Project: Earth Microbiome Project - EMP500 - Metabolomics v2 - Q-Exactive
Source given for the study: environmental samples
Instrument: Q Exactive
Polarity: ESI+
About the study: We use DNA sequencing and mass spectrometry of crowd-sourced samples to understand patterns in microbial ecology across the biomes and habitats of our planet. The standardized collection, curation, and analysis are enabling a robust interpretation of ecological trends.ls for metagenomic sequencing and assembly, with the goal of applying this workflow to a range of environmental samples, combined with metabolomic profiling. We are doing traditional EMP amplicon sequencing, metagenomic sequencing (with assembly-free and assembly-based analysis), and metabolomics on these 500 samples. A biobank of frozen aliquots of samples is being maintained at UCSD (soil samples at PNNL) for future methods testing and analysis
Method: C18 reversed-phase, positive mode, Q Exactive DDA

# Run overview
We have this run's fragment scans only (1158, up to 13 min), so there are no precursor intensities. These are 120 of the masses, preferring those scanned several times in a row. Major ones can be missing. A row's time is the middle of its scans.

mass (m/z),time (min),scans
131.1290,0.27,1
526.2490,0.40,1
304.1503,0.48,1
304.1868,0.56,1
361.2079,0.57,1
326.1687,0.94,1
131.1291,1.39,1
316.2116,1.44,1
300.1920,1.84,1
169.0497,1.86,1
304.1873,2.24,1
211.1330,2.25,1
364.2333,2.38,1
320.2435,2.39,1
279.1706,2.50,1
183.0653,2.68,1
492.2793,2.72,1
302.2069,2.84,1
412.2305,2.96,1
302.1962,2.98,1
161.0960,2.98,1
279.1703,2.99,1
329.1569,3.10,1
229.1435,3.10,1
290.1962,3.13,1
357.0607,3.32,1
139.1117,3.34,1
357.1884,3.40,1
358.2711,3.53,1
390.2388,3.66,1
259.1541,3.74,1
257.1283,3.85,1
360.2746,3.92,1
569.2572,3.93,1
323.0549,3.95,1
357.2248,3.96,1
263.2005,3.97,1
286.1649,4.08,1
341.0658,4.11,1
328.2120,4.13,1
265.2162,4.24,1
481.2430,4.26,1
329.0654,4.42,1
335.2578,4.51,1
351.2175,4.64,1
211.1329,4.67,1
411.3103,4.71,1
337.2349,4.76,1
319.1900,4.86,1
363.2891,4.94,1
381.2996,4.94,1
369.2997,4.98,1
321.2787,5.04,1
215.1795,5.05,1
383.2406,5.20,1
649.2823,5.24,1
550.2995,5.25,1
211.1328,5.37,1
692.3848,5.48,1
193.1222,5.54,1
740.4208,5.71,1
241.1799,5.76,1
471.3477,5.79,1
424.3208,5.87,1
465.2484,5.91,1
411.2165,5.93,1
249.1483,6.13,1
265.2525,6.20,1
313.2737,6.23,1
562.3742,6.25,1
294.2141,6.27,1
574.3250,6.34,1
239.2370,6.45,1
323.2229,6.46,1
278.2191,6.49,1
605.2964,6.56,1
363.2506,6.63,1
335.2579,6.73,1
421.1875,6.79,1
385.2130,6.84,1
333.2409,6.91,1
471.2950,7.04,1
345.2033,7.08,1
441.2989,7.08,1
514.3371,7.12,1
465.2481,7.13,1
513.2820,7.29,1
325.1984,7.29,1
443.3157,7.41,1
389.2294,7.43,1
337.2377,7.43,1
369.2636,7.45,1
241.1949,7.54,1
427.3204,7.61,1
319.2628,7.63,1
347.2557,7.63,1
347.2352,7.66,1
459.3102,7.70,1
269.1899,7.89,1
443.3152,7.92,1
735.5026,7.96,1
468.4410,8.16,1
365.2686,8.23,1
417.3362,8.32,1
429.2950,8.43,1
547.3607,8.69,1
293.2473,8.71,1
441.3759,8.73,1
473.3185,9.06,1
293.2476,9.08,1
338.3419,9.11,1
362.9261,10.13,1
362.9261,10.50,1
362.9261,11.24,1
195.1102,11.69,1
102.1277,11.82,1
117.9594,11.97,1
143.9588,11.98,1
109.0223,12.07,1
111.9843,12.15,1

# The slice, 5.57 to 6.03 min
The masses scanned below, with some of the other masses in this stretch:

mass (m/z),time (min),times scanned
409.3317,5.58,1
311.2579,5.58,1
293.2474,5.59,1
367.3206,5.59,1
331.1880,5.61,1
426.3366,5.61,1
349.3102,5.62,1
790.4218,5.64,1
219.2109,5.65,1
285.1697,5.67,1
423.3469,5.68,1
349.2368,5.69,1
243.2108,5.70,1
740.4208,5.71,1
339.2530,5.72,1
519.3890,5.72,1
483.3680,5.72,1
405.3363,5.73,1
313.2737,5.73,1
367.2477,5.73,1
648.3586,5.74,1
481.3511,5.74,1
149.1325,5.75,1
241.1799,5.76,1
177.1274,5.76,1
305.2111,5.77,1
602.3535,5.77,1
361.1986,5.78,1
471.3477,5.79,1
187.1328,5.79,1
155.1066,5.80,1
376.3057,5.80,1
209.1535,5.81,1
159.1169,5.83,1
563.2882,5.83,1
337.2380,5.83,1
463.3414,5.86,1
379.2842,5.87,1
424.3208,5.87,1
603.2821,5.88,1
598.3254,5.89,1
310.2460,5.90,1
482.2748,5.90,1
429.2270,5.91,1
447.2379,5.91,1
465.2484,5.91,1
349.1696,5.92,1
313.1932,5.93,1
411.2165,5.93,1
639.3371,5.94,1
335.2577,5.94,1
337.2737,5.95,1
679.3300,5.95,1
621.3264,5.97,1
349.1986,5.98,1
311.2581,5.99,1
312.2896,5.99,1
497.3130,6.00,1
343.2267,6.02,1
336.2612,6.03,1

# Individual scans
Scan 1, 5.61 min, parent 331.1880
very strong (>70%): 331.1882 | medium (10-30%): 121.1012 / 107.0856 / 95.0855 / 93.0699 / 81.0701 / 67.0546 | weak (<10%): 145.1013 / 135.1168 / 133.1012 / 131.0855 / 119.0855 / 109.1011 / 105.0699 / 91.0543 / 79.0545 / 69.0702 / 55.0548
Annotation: The ion is C18H28NaO4+. This ion alone may not settle the call. Estimated probability 0.98.
Fragment ions: 331.1882 = precursor | 119.0855 = C9H11+ | 109.1011 = C8H13+ | 107.0856 = C8H11+ | 105.0699 = C8H9+ | 95.0855 = C7H11+ | 93.0699 = C7H9+ | 91.0543 = C7H7+ | 81.0701 = C6H9+ | 79.0545 = C6H7+ | 69.0702 = C5H9+ | 67.0546 = C5H7+ | 55.0548 = C4H7+

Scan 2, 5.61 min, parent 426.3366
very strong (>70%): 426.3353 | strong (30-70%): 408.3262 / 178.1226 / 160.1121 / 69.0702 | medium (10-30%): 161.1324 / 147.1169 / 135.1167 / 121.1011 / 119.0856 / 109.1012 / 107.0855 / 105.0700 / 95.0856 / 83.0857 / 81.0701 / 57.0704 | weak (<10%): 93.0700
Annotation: The ion is C28H44NO2+. Estimated probability 0.97.
Fragment ions: 426.3353 = precursor | 408.3262 = C28H42NO+ (loss of H2O) | 178.1226 = C11H16NO+ | 161.1324 = C12H17+ | 160.1121 = C11H14N+ | 119.0856 = C9H11+ | 109.1012 = C8H13+ | 107.0855 = C8H11+ | 105.0700 = C8H9+ | 95.0856 = C7H11+ | 93.0700 = C7H9+ | 83.0857 = C6H11+ | 81.0701 = C6H9+ | 69.0702 = C5H9+ | 57.0704 = C4H9+

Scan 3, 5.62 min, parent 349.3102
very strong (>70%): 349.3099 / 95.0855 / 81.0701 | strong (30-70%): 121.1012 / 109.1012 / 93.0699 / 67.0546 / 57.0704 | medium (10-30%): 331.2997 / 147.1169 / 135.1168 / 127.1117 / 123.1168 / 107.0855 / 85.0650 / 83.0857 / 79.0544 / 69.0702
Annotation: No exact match. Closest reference: FA 20:2;O ([M+H-H2O]+ 307.2632), shifted by +42.0470 (+C3H6). That gives C23H41O2+. Suggests C3H6 more (longer chain). The scaffold is a hypothesis.
Fragment ions: 349.3099 = precursor | 331.2997 = C23H39O+ (loss of H2O) | 127.1117 = C8H15O+ | 123.1168 = C9H15+ | 109.1012 = C8H13+ | 107.0855 = C8H11+ | 95.0855 = C7H11+ | 93.0699 = C7H9+ | 85.0650 = C5H9O+ | 83.0857 = C6H11+ | 81.0701 = C6H9+ | 79.0544 = C6H7+ | 69.0702 = C5H9+ | 67.0546 = C5H7+ | 57.0704 = C4H9+

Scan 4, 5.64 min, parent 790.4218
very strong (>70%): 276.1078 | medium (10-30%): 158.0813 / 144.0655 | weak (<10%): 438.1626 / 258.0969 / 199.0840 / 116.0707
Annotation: Ion formula probably C38H64NO16+. Estimated probability 0.61.
Fragment ions: 276.1078 = C11H18NO7+ | 258.0969 = C11H16NO6+ | 158.0813 = C7H12NO3+

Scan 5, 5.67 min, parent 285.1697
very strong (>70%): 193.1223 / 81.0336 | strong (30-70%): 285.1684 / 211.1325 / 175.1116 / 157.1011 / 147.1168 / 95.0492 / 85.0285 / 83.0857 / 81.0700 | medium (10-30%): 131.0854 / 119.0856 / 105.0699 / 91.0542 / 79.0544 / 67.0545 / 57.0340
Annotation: The ion is C15H25O5+. Estimated probability 1.00. Class: Fatty Acyls.
Fragment ions: 285.1684 = precursor | 211.1325 = C12H19O3+ (loss of C3H6O2) | 193.1223 = C12H17O2+ (loss of C3H8O3) | 175.1116 = C12H15O+ | 157.1011 = C12H13+ | 119.0856 = C9H11+ (loss of C6H14O5) | 105.0699 = C8H9+ (loss of C7H16O5) | 95.0492 = C6H7O+ (loss of C9H18O4) | 91.0542 = C7H7+ (loss of C8H18O5) | 85.0285 = C4H5O2+ | 83.0857 = C6H11+ | 81.0700 = C6H9+ | 81.0336 = C5H5O+ | 79.0544 = C6H7+ | 67.0545 = C5H7+ | 57.0340 = C3H5O+

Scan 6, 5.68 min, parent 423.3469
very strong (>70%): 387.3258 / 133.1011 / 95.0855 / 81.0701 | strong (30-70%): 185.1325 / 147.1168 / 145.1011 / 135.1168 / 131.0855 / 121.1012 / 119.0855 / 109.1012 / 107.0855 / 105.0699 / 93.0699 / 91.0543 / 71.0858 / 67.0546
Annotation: The ion is C26H47O4+. Estimated probability 0.93.
Fragment ions: 387.3258 = C26H43O2+ (loss of 2 H2O) | 185.1325 = C14H17+ | 119.0855 = C9H11+ | 109.1012 = C8H13+ | 107.0855 = C8H11+ | 105.0699 = C8H9+ | 95.0855 = C7H11+ | 93.0699 = C7H9+ | 91.0543 = C7H7+ | 81.0701 = C6H9+ | 71.0858 = C5H11+ | 67.0546 = C5H7+

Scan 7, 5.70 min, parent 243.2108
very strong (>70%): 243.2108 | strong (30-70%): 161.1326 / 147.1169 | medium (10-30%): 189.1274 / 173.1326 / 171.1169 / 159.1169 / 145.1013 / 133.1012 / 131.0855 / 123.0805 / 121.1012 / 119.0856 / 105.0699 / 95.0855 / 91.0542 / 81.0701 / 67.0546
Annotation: Ion formula probably C18H27+. Estimated probability 0.83.
Fragment ions: 243.2108 = precursor | 173.1326 = C13H17+ (loss of C5H10) | 171.1169 = C13H15+ (loss of C5H12) | 161.1326 = C12H17+ (loss of C6H10) | 159.1169 = C12H15+ (loss of C6H12) | 119.0856 = C9H11+ (loss of C9H16) | 105.0699 = C8H9+ (loss of C10H18) | 95.0855 = C7H11+ (loss of C11H16) | 91.0542 = C7H7+ (loss of C11H20) | 81.0701 = C6H9+ (loss of C12H18) | 67.0546 = C5H7+ (loss of C13H20)

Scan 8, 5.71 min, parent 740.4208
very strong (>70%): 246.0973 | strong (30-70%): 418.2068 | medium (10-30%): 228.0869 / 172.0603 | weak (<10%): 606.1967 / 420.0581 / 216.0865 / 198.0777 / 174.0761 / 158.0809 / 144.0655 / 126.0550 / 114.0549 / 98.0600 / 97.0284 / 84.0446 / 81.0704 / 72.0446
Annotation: Ion formula probably C38H62NO13+. Estimated probability 0.59.
Fragment ions: 418.2068 = C19H32NO9+ | 246.0973 = C10H16NO6+ | 228.0869 = C10H14NO5+ | 216.0865 = C9H14NO5+ | 174.0761 = C7H12NO4+ | 172.0603 = C7H10NO4+ | 158.0809 = C7H12NO3+ | 144.0655 = C6H10NO3+ | 126.0550 = C6H8NO2+ | 114.0549 = C5H8NO2+ | 98.0600 = C5H8NO+ | 97.0284 = C5H5O2+ | 84.0446 = C4H6NO+ | 81.0704 = C6H9+ | 72.0446 = C3H6NO+

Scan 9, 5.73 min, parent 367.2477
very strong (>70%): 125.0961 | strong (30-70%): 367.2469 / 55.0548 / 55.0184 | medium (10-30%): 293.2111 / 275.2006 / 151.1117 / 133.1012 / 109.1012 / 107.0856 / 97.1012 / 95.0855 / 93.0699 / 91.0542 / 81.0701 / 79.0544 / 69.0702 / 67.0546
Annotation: The ion is C21H35O5+. Estimated probability 1.00.
Fragment ions: 367.2469 = precursor | 293.2111 = C18H29O3+ (loss of C3H6O2) | 275.2006 = C18H27O2+ (loss of C3H8O3) | 151.1117 = C10H15O+ | 125.0961 = C8H13O+ | 109.1012 = C8H13+ | 107.0856 = C8H11+ | 97.1012 = C7H13+ | 95.0855 = C7H11+ | 93.0699 = C7H9+ | 91.0542 = C7H7+ | 81.0701 = C6H9+ | 79.0544 = C6H7+ | 69.0702 = C5H9+ | 67.0546 = C5H7+ | 55.0548 = C4H7+ | 55.0184 = C3H3O+

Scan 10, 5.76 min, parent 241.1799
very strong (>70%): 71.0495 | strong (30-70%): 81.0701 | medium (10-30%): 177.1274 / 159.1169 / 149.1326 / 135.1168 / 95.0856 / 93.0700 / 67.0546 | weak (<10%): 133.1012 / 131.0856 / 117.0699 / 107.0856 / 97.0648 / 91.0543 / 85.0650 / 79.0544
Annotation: C14H25O3+; most likely C14H24O3 as [M+H]+. No structure assigned. Estimated probability 0.87.
Possible structures for C14H24O3 [M+H]+ (probability): methyl 12-methoxydodeca-9,11-dienoate, COC=CC=CCCCCCCCC(=O)OC 0.21 | not listed 0.79
Fragment ions: 177.1274 = C12H17O+ | 159.1169 = C12H15+ | 149.1326 = C11H17+ (loss of C3H8O3) | 117.0699 = C9H9+ | 107.0856 = C8H11+ (loss of C6H14O3) | 97.0648 = C6H9O+ (loss of C8H16O2) | 95.0856 = C7H11+ (loss of C7H14O3) | 93.0700 = C7H9+ (loss of C7H16O3) | 91.0543 = C7H7+ | 85.0650 = C5H9O+ (loss of C9H16O2) | 81.0701 = C6H9+ (loss of C8H16O3) | 79.0544 = C6H7+ (loss of C8H18O3) | 71.0495 = C4H7O+ (loss of C10H18O2) | 67.0546 = C5H7+ (loss of C9H18O3)

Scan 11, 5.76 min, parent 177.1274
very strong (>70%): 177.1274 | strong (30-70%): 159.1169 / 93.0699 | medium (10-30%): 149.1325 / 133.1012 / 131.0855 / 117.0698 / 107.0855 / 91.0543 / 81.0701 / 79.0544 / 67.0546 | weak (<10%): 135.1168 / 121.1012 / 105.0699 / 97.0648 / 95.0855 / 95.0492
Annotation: The ion is C12H17O+. Estimated probability 1.00.
Fragment ions: 177.1274 = precursor | 159.1169 = C12H15+ (loss of H2O) | 149.1325 = C11H17+ (loss of CO) | 117.0698 = C9H9+ (loss of C3H8O) | 107.0855 = C8H11+ (loss of C4H6O) | 105.0699 = C8H9+ (loss of C4H8O) | 97.0648 = C6H9O+ (loss of C6H8) | 95.0855 = C7H11+ (loss of C5H6O) | 95.0492 = C6H7O+ (loss of C6H10) | 93.0699 = C7H9+ (loss of C5H8O) | 91.0543 = C7H7+ (loss of C5H10O) | 81.0701 = C6H9+ (loss of C6H8O) | 79.0544 = C6H7+ (loss of C6H10O) | 67.0546 = C5H7+ (loss of C7H10O)

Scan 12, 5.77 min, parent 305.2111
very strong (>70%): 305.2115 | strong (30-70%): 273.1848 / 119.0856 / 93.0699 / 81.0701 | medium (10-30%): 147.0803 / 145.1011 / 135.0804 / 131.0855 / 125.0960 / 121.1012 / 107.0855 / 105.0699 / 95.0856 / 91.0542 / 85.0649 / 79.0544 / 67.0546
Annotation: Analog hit: FA 18:3;O2 | [M+H-H2O]+ | delta +12.0000 | +C. Ion formula C19H29O3+. The scaffold is a hypothesis.
Fragment ions: 305.2115 = precursor | 147.0803 = C10H11O+ (loss of C9H18O2) | 135.0804 = C9H11O+ (loss of C10H18O2) | 125.0960 = C8H13O+ (loss of C11H16O2) | 119.0856 = C9H11+ (loss of C10H18O3) | 107.0855 = C8H11+ (loss of C11H18O3) | 105.0699 = C8H9+ | 95.0856 = C7H11+ | 93.0699 = C7H9+ | 91.0542 = C7H7+ | 85.0649 = C5H9O+ | 81.0701 = C6H9+ | 79.0544 = C6H7+ | 67.0546 = C5H7+

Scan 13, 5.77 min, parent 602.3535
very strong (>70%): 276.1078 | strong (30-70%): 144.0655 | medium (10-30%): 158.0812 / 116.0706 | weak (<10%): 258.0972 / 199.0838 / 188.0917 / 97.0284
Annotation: Fragments with one fitting formula: 158.0812 C7H12NO3+, 144.0655 C6H10NO3+, 116.0706 C5H10NO2+. No confident formula. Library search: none.

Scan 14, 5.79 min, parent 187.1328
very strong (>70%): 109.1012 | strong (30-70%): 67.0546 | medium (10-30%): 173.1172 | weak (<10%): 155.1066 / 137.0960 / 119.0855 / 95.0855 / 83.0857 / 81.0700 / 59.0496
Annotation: The ion is C10H19O3+. Estimated probability 1.00.
Fragment ions: 173.1172 = C9H17O3+ (loss of CH2) | 155.1066 = C9H15O2+ (loss of CH4O) | 137.0960 = C9H13O+ | 119.0855 = C9H11+ | 109.1012 = C8H13+ (loss of C2H6O3) | 95.0855 = C7H11+ (loss of C3H8O3) | 83.0857 = C6H11+ (loss of C4H8O3) | 81.0700 = C6H9+ (loss of C4H10O3) | 67.0546 = C5H7+ (loss of C5H12O3) | 59.0496 = C3H7O+ (loss of C7H12O2)

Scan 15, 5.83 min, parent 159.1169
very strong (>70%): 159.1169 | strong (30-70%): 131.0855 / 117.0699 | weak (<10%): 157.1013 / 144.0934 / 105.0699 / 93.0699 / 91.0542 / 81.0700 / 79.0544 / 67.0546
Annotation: The ion is C12H15+. Estimated probability 1.00.
Fragment ions: 159.1169 = precursor | 117.0699 = C9H9+ (loss of C3H6) | 105.0699 = C8H9+ (loss of C4H6) | 93.0699 = C7H9+ (loss of C5H6) | 91.0542 = C7H7+ (loss of C5H8) | 81.0700 = C6H9+ (loss of C6H6) | 79.0544 = C6H7+ (loss of C6H8) | 67.0546 = C5H7+ (loss of C7H8)

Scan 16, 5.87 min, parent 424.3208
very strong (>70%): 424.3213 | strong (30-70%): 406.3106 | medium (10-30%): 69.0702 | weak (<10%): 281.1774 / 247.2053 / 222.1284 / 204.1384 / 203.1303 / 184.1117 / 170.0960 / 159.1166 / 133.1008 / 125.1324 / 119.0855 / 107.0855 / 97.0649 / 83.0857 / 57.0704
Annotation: The ion is C28H42NO2+. Estimated probability 0.99.
Fragment ions: 424.3213 = precursor | 406.3106 = C28H40NO+ (loss of H2O) | 247.2053 = C17H27O+ (loss of C11H15NO) | 222.1284 = C16H16N+ | 204.1384 = C13H18NO+ | 184.1117 = C13H14N+ | 170.0960 = C12H12N+ | 159.1166 = C12H15+ | 125.1324 = C9H17+ | 119.0855 = C9H11+ | 107.0855 = C8H11+ | 97.0649 = C6H9O+ | 83.0857 = C6H11+ | 69.0702 = C5H9+ | 57.0704 = C4H9+

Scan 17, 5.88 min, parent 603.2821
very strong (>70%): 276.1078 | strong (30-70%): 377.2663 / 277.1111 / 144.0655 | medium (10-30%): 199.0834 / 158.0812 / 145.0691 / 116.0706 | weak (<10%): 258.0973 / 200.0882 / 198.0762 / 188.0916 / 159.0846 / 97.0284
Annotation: Ion formula probably C27H48NaO11S+. This ion alone may not settle the call. Much of the strong signal is not assigned to this ion.

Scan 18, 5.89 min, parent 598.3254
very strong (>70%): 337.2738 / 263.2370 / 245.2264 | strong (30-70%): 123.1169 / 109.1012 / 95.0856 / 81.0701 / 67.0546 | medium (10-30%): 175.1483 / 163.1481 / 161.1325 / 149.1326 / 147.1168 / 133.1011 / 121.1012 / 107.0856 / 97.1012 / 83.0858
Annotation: Tentatively the lipid SQMG 18:2 (C27H48O11S, [M+NH4]+). Estimated probability 0.57.
Fragment ions: 337.2738 = C21H37O3+ | 263.2370 = C18H31O+ | 245.2264 = C18H29+ | 175.1483 = C13H19+ | 163.1481 = C12H19+ | 161.1325 = C12H17+ | 149.1326 = C11H17+ | 123.1169 = C9H15+ | 109.1012 = C8H13+ | 107.0856 = C8H11+ | 97.1012 = C7H13+ | 95.0856 = C7H11+ | 83.0858 = C6H11+ | 81.0701 = C6H9+ | 67.0546 = C5H7+

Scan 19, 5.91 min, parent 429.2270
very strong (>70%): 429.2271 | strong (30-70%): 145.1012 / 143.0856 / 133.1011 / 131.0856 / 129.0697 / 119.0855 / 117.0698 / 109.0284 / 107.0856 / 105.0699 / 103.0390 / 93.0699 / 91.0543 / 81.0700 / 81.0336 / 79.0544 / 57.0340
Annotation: The ion is C25H33O6+. Estimated probability 0.98.
Fragment ions: 429.2271 = precursor | 143.0856 = C11H11+ | 129.0697 = C10H9+ | 119.0855 = C9H11+ | 117.0698 = C9H9+ | 109.0284 = C6H5O2+ | 107.0856 = C8H11+ | 105.0699 = C8H9+ | 103.0390 = C4H7O3+ | 93.0699 = C7H9+ | 91.0543 = C7H7+ | 81.0700 = C6H9+ | 81.0336 = C5H5O+ | 79.0544 = C6H7+ | 57.0340 = C3H5O+

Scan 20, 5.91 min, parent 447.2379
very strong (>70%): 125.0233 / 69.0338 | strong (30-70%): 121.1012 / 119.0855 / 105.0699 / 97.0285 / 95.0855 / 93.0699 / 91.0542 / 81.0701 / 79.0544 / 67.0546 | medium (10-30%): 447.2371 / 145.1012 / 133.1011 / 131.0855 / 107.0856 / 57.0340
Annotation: The ion is C25H35O7+. Estimated probability 1.00.
Fragment ions: 447.2371 = precursor | 125.0233 = C6H5O3+ | 119.0855 = C9H11+ | 107.0856 = C8H11+ | 105.0699 = C8H9+ | 97.0285 = C5H5O2+ | 95.0855 = C7H11+ | 93.0699 = C7H9+ | 91.0542 = C7H7+ | 81.0701 = C6H9+ | 79.0544 = C6H7+ | 69.0338 = C4H5O+ | 67.0546 = C5H7+ | 57.0340 = C3H5O+

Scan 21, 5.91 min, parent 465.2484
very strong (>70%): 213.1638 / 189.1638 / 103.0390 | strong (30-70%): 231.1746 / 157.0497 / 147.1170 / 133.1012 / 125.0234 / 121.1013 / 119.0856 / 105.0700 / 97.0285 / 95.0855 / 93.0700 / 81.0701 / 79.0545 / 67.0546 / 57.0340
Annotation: The ion is C25H37O8+. Estimated probability 1.00.
Fragment ions: 231.1746 = C16H23O+ | 213.1638 = C16H21+ | 189.1638 = C14H21+ | 157.0497 = C7H9O4+ | 125.0234 = C6H5O3+ | 119.0856 = C9H11+ | 105.0700 = C8H9+ | 103.0390 = C4H7O3+ | 97.0285 = C5H5O2+ | 95.0855 = C7H11+ | 93.0700 = C7H9+ | 81.0701 = C6H9+ | 79.0545 = C6H7+ | 67.0546 = C5H7+ | 57.0340 = C3H5O+

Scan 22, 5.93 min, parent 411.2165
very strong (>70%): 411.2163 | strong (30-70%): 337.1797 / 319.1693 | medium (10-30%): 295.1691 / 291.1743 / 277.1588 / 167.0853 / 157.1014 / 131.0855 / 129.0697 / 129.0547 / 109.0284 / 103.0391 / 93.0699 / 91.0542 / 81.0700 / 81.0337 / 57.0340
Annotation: Ion formula probably C25H31O5+. Estimated probability 0.70.
Fragment ions: 411.2163 = precursor | 337.1797 = C22H25O3+ (loss of C3H6O2) | 319.1693 = C22H23O2+ (loss of C3H8O3) | 295.1691 = C20H23O2+ (loss of C5H8O3) | 291.1743 = C21H23O+ (loss of C4H8O4) | 277.1588 = C20H21O+ (loss of C5H10O4) | 167.0853 = C13H11+ | 157.1014 = C12H13+ | 129.0697 = C10H9+ | 129.0547 = C6H9O3+ | 109.0284 = C6H5O2+ | 103.0391 = C4H7O3+ | 93.0699 = C7H9+ | 91.0542 = C7H7+ | 81.0700 = C6H9+ | 81.0337 = C5H5O+ | 57.0340 = C3H5O+

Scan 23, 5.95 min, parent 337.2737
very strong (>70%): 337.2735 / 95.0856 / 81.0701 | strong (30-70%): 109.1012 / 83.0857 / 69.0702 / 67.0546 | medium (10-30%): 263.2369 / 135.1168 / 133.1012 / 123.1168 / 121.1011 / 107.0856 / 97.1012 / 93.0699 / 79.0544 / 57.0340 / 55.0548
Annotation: The ion is C21H37O3+. Estimated probability 1.00.
Fragment ions: 337.2735 = precursor | 263.2369 = C18H31O+ (loss of C3H6O2) | 123.1168 = C9H15+ | 109.1012 = C8H13+ | 107.0856 = C8H11+ | 97.1012 = C7H13+ | 95.0856 = C7H11+ | 93.0699 = C7H9+ | 83.0857 = C6H11+ | 81.0701 = C6H9+ | 79.0544 = C6H7+ | 69.0702 = C5H9+ | 67.0546 = C5H7+ | 57.0340 = C3H5O+ | 55.0548 = C4H7+

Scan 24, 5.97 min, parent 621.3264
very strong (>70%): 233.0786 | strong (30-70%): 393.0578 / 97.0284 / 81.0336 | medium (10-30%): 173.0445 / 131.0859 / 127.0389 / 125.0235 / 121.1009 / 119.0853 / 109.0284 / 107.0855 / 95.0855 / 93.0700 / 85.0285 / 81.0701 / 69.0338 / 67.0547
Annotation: Ion formula probably C33H49O11+. Estimated probability 0.77.
Fragment ions: 173.0445 = C7H9O5+ | 127.0389 = C6H7O3+ | 125.0235 = C6H5O3+ | 119.0853 = C9H11+ | 109.0284 = C6H5O2+ | 107.0855 = C8H11+ | 97.0284 = C5H5O2+ | 95.0855 = C7H11+ | 93.0700 = C7H9+ | 85.0285 = C4H5O2+ | 81.0701 = C6H9+ | 81.0336 = C5H5O+ | 69.0338 = C4H5O+ | 67.0547 = C5H7+

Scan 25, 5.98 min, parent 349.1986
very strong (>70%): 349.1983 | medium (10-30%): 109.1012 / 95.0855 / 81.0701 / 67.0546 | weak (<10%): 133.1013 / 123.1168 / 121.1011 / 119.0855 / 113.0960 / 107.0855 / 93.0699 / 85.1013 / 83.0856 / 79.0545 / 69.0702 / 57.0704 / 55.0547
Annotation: The ion is C18H30NaO5+. This ion alone may not settle the call. Estimated probability 0.97.
Fragment ions: 349.1983 = precursor | 123.1168 = C9H15+ | 119.0855 = C9H11+ | 113.0960 = C7H13O+ | 109.1012 = C8H13+ | 107.0855 = C8H11+ | 95.0855 = C7H11+ | 93.0699 = C7H9+ | 85.1013 = C6H13+ | 83.0856 = C6H11+ | 81.0701 = C6H9+ | 79.0545 = C6H7+ | 69.0702 = C5H9+ | 67.0546 = C5H7+ | 57.0704 = C4H9+ | 55.0547 = C4H7+

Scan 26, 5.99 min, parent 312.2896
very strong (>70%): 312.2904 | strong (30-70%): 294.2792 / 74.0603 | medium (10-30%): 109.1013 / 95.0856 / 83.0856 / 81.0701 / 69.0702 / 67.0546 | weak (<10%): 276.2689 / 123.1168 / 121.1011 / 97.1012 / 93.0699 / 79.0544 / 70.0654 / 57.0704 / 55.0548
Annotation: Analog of SPB 17:1;O2; mass difference +26.0157, +C2H2. Likely C19H37NO2, observed as [M+H]+. The link is tentative.
Fragment ions: 312.2904 = precursor | 294.2792 = C19H36NO+ (loss of H2O) | 276.2689 = C19H34N+ (loss of 2 H2O) | 123.1168 = C9H15+ (loss of C10H23NO2) | 109.1013 = C8H13+ | 97.1012 = C7H13+ | 95.0856 = C7H11+ | 93.0699 = C7H9+ | 83.0856 = C6H11+ | 81.0701 = C6H9+ | 79.0544 = C6H7+ | 74.0603 = C3H8NO+ | 70.0654 = C4H8N+ | 69.0702 = C5H9+ | 67.0546 = C5H7+ | 57.0704 = C4H9+ | 55.0548 = C4H7+

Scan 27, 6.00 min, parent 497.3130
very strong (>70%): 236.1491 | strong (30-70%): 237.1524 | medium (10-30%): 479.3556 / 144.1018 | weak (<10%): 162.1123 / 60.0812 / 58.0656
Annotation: Fragments with one fitting formula: 144.1018 C7H14NO2+, 60.0812 C3H10N+, 58.0656 C3H8N+. No confident formula. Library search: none.

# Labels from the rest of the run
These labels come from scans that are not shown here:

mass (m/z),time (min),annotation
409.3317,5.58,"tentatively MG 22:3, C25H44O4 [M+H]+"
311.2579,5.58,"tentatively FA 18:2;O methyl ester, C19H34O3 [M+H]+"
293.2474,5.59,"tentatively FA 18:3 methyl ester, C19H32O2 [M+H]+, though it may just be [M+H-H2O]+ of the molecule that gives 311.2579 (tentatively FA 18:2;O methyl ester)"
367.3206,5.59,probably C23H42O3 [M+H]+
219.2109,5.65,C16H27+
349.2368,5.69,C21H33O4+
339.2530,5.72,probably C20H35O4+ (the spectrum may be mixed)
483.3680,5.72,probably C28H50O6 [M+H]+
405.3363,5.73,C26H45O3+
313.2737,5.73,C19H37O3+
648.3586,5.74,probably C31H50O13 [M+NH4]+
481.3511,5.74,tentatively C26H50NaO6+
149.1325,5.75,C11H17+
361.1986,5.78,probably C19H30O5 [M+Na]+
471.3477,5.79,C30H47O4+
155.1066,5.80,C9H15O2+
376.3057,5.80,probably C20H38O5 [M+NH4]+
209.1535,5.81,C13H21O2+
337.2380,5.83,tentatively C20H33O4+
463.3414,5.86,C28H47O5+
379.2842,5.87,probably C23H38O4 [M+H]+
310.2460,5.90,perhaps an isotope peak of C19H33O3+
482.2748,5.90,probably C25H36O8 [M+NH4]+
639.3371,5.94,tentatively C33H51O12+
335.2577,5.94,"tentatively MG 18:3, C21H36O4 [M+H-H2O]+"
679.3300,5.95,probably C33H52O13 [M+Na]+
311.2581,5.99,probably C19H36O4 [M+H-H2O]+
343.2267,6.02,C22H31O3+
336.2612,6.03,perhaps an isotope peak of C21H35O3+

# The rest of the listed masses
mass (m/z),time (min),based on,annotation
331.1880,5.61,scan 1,probably C18H28NaO4+
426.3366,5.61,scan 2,C28H44NO2+
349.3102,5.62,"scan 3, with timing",probably [M+H-H2O]+ of the molecule that gives 367.3206 (C23H42O3)
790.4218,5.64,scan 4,tentatively C38H64NO16+
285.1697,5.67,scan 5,C15H25O5+
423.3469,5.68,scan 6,C26H47O4+
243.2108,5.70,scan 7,tentatively C18H27+
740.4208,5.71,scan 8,tentatively C38H62NO13+
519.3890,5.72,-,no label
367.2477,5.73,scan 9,C21H35O5+
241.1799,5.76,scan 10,probably C14H24O3 [M+H]+
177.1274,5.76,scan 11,C12H17O+
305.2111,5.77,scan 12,C19H29O3+
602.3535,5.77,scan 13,no label
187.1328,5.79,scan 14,C10H19O3+
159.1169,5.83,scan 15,C12H15+
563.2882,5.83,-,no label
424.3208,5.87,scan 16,C28H42NO2+
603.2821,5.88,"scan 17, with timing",probably [M+Na]+ of the molecule that gives 598.3254 (tentatively SQMG 18:2)
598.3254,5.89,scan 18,"tentatively SQMG 18:2, C27H48O11S [M+NH4]+"
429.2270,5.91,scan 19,C25H33O6+
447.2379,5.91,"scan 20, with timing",probably [M+H-H2O]+ of the molecule that gives 482.2748 (C25H36O8)
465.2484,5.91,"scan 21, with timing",probably [M+H]+ of the molecule that gives 482.2748 (C25H36O8)
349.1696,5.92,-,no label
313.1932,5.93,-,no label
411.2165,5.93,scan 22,tentatively C25H31O5+
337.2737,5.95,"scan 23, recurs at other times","C21H37O3+ (perhaps background, or a peak's tail)"
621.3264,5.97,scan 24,tentatively C33H49O11+
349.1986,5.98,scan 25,probably C18H30NaO5+
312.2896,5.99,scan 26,probably C19H37NO2 [M+H]+
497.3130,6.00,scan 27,no label

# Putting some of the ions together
- At 5.59 min, 2 masses probably come from one molecule, C23H42O3: 367.3206 [M+H]+ and 349.3102 [M+H-H2O]+.
- At 5.89 min, 2 masses probably come from one molecule, tentatively SQMG 18:2 (C27H48O11S): 598.3254 [M+NH4]+ and 603.2821 [M+Na]+.
- At 5.90 min, 3 masses probably come from one molecule, C25H36O8: 482.2748 [M+NH4]+, 465.2484 [M+H]+ and 447.2379 [M+H-H2O]+.